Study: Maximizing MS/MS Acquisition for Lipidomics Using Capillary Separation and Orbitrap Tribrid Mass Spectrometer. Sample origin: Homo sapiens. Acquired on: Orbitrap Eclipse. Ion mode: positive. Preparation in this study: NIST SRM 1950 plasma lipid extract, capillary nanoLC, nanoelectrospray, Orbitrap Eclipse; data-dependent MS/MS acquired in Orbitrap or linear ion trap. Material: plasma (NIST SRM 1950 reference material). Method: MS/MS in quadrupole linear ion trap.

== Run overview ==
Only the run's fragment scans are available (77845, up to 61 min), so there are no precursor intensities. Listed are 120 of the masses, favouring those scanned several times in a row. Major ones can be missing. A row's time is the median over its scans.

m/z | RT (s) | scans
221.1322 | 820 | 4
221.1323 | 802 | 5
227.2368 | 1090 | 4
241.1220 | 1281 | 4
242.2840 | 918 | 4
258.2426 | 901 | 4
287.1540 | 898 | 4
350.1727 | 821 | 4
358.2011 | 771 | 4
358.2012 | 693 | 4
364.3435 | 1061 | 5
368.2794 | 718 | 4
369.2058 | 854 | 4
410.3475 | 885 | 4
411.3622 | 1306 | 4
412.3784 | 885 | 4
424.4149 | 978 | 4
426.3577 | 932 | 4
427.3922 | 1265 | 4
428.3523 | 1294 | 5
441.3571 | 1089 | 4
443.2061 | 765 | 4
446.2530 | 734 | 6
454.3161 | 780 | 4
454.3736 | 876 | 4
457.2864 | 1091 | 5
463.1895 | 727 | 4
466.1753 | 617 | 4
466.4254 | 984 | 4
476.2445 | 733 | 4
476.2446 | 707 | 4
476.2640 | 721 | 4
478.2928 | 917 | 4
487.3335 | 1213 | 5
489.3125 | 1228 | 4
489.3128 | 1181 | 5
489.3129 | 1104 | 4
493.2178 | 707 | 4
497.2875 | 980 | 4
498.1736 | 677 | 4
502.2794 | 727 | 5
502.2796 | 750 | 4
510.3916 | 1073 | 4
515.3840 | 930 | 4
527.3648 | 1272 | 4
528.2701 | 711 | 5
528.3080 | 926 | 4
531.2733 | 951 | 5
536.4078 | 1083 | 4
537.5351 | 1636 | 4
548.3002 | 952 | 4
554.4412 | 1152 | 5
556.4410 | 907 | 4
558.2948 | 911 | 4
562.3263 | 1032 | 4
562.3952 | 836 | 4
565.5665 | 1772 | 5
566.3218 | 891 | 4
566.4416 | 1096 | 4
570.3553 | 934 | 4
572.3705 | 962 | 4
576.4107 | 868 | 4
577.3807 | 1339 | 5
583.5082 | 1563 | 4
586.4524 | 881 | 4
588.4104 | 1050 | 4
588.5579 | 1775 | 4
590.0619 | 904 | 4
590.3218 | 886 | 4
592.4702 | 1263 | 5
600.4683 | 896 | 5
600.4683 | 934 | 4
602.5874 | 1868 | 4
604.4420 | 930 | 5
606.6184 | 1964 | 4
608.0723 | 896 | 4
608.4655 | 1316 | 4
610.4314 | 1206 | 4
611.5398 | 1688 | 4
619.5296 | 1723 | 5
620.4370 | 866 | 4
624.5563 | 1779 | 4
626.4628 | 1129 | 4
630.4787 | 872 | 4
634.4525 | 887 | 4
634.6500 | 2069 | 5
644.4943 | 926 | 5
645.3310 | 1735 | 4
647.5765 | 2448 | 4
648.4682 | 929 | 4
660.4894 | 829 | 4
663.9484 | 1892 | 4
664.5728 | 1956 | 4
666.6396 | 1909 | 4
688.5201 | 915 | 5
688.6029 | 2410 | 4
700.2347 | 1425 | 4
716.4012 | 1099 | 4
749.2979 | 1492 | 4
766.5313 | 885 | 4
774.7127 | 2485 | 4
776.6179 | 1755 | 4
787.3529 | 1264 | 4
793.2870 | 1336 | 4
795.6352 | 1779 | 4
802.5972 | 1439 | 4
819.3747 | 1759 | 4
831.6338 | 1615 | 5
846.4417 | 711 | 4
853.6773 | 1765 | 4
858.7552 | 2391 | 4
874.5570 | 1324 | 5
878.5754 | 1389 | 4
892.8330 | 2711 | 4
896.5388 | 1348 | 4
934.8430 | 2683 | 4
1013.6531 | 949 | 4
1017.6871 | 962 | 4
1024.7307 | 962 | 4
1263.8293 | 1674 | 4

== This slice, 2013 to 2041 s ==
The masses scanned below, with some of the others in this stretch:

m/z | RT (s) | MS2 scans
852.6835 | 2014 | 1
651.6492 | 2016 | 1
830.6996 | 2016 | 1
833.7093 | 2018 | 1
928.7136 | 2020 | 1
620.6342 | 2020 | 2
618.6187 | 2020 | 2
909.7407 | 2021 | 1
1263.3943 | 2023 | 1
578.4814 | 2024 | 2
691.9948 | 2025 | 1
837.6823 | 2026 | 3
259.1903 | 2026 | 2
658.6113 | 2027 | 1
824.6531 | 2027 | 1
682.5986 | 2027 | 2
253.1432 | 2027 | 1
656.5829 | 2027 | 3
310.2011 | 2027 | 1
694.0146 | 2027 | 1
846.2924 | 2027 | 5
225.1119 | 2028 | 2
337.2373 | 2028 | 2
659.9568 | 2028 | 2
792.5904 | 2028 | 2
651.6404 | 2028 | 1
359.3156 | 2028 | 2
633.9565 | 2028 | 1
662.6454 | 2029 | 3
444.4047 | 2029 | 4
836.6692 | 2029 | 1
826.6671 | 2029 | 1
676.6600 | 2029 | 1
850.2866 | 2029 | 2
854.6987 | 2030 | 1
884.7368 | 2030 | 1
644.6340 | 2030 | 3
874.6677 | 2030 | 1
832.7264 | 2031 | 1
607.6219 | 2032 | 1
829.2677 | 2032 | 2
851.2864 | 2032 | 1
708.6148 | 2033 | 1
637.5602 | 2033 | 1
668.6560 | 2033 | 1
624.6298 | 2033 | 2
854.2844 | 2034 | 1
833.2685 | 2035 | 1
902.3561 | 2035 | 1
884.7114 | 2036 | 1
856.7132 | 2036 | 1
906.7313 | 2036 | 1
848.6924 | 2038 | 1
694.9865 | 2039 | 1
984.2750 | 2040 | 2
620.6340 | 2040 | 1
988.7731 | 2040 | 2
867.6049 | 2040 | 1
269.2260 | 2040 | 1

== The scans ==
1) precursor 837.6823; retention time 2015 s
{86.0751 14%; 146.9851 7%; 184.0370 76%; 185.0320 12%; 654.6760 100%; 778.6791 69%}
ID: Likely the lipid SM 42:1;O2 (C47H95N2O6P, [M+Na]+). This scan alone may not settle the call.
Peak formulas, by exact mass:
778.6791 = C46H94NNaO4P+

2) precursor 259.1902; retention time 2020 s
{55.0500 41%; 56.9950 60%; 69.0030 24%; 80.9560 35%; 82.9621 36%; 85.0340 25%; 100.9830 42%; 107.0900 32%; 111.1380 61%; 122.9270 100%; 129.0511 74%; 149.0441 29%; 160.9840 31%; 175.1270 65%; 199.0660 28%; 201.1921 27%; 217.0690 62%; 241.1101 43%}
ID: Tentative composition C14H27O4+. Some main peaks are unassigned, so the spectrum may be mixed.

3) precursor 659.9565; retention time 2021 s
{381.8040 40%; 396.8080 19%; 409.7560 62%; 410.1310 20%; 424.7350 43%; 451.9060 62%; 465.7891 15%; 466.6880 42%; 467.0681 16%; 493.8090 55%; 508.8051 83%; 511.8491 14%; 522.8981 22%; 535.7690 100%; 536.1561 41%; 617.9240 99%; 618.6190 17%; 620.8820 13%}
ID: Likely inorganic or metal-containing ion.

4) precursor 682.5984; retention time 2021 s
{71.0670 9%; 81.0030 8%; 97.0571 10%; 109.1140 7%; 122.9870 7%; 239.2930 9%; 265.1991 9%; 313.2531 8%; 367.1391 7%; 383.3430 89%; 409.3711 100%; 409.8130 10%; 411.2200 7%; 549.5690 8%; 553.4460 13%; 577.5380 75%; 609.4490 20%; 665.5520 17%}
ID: Tentative composition C41H80NO6+. This scan alone may not settle the call.

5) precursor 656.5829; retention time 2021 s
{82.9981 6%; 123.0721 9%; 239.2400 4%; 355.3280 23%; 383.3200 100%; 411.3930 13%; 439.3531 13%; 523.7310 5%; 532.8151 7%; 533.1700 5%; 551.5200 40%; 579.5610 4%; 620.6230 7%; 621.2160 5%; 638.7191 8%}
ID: Tentative composition C39H78NO6+.

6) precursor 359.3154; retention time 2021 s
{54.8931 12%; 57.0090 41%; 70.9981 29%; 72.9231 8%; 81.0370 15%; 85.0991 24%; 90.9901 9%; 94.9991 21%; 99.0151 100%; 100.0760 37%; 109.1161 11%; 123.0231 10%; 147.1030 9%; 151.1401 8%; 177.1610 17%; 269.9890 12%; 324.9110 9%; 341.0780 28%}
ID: Not annotated.

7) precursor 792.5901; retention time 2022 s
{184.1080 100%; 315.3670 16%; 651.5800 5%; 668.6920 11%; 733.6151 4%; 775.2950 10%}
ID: Tentative composition C46H83NO7P+. This scan alone may not settle the call.
Peak formulas, by exact mass:
651.5800 = C41H80O3P+

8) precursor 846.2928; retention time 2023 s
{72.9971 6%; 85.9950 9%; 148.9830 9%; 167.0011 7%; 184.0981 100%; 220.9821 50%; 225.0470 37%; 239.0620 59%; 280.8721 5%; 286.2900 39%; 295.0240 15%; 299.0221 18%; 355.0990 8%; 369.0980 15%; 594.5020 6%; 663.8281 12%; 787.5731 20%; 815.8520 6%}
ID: Likely siloxane background ion. This scan alone may not settle the call.

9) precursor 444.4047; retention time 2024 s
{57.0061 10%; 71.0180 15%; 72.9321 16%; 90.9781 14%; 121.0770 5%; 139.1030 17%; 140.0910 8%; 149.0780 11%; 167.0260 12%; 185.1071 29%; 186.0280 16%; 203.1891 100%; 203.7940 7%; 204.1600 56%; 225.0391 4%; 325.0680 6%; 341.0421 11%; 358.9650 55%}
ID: The ion is C26H54NO4+. This scan alone may not settle the call. Some main peaks are unassigned, so the spectrum may be mixed.

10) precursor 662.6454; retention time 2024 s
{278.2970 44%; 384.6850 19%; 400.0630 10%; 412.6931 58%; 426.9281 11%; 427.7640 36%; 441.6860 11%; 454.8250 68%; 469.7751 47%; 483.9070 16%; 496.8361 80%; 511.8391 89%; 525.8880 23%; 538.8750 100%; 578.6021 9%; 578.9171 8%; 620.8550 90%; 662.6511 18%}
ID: Likely inorganic or metal-containing ion.

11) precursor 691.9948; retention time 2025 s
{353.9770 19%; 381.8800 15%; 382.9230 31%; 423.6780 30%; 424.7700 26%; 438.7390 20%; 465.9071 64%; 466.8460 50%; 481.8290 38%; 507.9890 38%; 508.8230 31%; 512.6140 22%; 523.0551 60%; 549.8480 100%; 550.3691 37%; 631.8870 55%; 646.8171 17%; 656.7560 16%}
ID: Likely inorganic or metal-containing ion.

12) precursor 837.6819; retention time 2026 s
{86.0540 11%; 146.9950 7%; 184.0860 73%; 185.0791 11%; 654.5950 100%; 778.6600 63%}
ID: Likely the lipid SM 42:1;O2 (C47H95N2O6P, [M+Na]+). This scan alone may not settle the call.
Peak formulas, by exact mass:
146.9950 = C3H4N2O3P+

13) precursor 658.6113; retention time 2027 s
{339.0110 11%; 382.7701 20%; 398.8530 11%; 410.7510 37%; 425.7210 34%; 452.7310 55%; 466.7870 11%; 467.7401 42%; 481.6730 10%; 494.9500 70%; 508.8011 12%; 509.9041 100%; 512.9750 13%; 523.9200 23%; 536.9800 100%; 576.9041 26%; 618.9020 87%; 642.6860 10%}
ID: Likely inorganic or metal-containing ion.

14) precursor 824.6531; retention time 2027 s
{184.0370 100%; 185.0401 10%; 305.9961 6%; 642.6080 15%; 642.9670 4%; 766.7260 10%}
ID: Likely the lipid PC O-40:4 (C48H90NO7P, [M+H]+).
Peak formulas, by exact mass:
184.0370 = C4H11NO5P+

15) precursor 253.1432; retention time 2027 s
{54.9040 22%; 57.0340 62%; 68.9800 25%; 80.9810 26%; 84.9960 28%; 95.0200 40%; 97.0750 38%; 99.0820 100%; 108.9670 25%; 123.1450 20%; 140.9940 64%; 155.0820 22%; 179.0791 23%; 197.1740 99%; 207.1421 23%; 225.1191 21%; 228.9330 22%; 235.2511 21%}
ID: No annotation.

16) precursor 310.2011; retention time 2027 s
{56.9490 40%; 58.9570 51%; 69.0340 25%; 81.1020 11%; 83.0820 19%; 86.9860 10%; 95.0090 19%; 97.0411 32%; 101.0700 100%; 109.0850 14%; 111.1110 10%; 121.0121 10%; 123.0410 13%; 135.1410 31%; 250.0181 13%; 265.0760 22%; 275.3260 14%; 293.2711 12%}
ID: Tentative composition C17H28NO4+. Some main peaks are unassigned, so the spectrum may be mixed.

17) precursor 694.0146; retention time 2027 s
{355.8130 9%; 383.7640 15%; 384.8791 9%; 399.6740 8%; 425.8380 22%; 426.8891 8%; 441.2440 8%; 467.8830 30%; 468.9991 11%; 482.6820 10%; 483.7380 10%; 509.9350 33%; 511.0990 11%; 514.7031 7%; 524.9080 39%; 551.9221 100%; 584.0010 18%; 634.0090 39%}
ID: Likely inorganic or metal-containing ion.

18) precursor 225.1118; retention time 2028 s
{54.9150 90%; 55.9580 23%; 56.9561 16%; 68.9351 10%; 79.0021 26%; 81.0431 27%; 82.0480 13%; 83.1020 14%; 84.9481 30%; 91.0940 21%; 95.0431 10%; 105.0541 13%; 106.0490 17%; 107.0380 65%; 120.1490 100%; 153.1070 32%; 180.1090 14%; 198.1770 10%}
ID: Tentative composition C12H17O4+. This scan alone may not settle the call. Some main peaks are unassigned, so the spectrum may be mixed.

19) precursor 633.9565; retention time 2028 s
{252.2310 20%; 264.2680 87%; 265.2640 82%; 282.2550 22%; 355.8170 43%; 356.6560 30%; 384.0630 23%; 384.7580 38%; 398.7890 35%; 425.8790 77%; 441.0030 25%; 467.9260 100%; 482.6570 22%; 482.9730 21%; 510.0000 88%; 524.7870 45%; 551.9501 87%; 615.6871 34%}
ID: Likely inorganic or metal-containing ion.

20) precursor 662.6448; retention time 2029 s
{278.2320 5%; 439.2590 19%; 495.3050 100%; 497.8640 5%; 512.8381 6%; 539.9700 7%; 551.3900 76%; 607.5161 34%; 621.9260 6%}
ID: Tentative composition C43H84NO3+. This scan alone may not settle the call. Some main peaks are unassigned, so the spectrum may be mixed.

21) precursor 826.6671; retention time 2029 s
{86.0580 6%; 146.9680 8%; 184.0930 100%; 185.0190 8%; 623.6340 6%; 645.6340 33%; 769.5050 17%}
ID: Likely the lipid PC O-38:0 (C46H94NO7P, [M+Na]+). This ion alone may not settle the call.
Peak formulas, by exact mass:
184.0930 = C7H15NNaO3+

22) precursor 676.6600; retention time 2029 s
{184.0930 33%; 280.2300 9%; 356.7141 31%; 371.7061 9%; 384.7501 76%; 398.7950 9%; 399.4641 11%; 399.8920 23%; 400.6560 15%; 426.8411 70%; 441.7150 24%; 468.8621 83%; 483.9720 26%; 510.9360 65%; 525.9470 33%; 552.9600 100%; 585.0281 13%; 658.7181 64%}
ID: Likely inorganic or metal-containing ion.

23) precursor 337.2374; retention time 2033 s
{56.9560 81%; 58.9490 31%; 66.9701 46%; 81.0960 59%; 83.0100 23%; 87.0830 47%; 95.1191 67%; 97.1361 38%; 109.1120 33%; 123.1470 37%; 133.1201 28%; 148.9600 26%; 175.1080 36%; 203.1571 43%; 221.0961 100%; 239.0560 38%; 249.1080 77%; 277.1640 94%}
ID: Tentative composition C20H33O4+. Some main peaks are unassigned, so the spectrum may be mixed.

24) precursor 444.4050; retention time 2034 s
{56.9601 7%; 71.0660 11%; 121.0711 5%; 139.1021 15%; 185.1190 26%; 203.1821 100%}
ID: The ion is C26H54NO4+. This scan alone may not settle the call. Some main peaks are unassigned, so the spectrum may be mixed.

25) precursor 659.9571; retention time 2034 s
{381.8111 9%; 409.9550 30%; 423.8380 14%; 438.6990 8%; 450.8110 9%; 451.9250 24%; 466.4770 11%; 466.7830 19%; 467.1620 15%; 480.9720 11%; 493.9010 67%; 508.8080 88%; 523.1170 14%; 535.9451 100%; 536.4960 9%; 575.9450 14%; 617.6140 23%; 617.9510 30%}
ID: Likely inorganic or metal-containing ion.

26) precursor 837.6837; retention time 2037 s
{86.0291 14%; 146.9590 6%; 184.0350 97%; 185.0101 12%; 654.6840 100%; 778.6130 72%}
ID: The ion is C47H95N2NaO6P+. This scan alone may not settle the call.

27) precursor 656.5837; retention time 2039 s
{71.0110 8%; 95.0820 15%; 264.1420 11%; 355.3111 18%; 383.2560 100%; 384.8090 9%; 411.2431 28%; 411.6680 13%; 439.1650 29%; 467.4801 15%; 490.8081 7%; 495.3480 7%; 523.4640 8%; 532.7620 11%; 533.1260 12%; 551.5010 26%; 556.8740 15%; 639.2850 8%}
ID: Tentative composition C39H78NO6+. Some main peaks are unassigned, so the spectrum may be mixed.

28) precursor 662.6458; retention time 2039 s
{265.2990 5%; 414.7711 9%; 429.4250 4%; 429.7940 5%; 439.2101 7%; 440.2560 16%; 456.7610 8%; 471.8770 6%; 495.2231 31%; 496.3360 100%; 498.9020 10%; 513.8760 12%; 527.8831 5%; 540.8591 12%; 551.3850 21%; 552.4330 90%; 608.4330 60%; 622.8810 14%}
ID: Tentative composition C43H84NO3+. This scan alone may not settle the call. Some main peaks are unassigned, so the spectrum may be mixed.

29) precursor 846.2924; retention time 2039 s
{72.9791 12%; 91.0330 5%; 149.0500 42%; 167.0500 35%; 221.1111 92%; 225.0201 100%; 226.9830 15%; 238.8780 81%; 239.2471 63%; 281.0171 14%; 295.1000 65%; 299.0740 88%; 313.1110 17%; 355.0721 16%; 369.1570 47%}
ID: Likely siloxane background ion. This scan alone may not settle the call.

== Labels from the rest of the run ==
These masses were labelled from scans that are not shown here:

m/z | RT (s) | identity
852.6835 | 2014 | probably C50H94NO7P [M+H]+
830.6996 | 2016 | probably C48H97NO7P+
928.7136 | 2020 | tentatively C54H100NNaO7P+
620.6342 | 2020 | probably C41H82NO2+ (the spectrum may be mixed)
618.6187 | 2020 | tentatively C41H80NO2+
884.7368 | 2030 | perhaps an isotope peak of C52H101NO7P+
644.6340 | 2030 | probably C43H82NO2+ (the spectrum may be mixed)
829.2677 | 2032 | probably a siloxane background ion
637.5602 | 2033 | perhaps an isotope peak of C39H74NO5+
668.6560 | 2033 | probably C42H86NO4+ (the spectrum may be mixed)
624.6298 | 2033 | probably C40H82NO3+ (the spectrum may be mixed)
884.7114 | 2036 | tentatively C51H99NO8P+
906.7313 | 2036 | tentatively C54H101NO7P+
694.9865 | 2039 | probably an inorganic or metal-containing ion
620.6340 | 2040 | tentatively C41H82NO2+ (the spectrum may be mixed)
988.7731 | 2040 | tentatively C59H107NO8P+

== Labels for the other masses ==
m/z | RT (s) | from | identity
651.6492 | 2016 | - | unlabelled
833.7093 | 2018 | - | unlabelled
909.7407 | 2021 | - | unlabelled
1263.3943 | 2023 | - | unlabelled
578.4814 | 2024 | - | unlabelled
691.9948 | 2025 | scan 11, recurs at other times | probably an inorganic or metal-containing ion (perhaps background, or a peak's tail)
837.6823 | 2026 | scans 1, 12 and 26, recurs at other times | likely SM 42:1;O2, C47H95N2O6P [M+Na]+ (perhaps background, or a peak's tail)
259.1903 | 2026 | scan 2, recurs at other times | tentatively C14H27O4+ (the spectrum may be mixed) (perhaps background, or a peak's tail)
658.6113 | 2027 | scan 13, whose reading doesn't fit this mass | unlabelled
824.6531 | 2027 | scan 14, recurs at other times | likely PC O-40:4, C48H90NO7P [M+H]+ (perhaps background, or a peak's tail)
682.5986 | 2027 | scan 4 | tentatively C41H80NO6+
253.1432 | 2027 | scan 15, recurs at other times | unlabelled (perhaps background, or a peak's tail)
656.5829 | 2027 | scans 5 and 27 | tentatively C39H78NO6+
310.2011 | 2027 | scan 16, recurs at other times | tentatively C17H28NO4+ (the spectrum may be mixed) (perhaps background, or a peak's tail)
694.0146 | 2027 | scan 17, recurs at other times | probably an inorganic or metal-containing ion (perhaps background, or a peak's tail)
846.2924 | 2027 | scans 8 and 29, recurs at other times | probably a siloxane background ion (perhaps background, or a peak's tail)
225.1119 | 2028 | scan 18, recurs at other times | tentatively C12H17O4+ (the spectrum may be mixed) (perhaps background, or a peak's tail)
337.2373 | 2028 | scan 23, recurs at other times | tentatively C20H33O4+ (the spectrum may be mixed) (perhaps background, or a peak's tail)
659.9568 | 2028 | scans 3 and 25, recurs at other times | probably an inorganic or metal-containing ion (perhaps background, or a peak's tail)
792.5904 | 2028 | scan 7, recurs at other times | tentatively C46H83NO7P+ (perhaps background, or a peak's tail)
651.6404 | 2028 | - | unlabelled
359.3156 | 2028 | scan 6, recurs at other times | unlabelled (perhaps background, or a peak's tail)
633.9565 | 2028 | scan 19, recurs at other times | probably an inorganic or metal-containing ion (perhaps background, or a peak's tail)
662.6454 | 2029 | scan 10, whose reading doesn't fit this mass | unlabelled
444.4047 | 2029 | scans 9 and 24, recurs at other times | probably C26H54NO4+ (the spectrum may be mixed) (perhaps background, or a peak's tail)
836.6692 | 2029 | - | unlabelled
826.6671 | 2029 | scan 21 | likely PC O-38:0, C46H94NO7P [M+Na]+
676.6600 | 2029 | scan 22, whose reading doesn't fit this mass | unlabelled
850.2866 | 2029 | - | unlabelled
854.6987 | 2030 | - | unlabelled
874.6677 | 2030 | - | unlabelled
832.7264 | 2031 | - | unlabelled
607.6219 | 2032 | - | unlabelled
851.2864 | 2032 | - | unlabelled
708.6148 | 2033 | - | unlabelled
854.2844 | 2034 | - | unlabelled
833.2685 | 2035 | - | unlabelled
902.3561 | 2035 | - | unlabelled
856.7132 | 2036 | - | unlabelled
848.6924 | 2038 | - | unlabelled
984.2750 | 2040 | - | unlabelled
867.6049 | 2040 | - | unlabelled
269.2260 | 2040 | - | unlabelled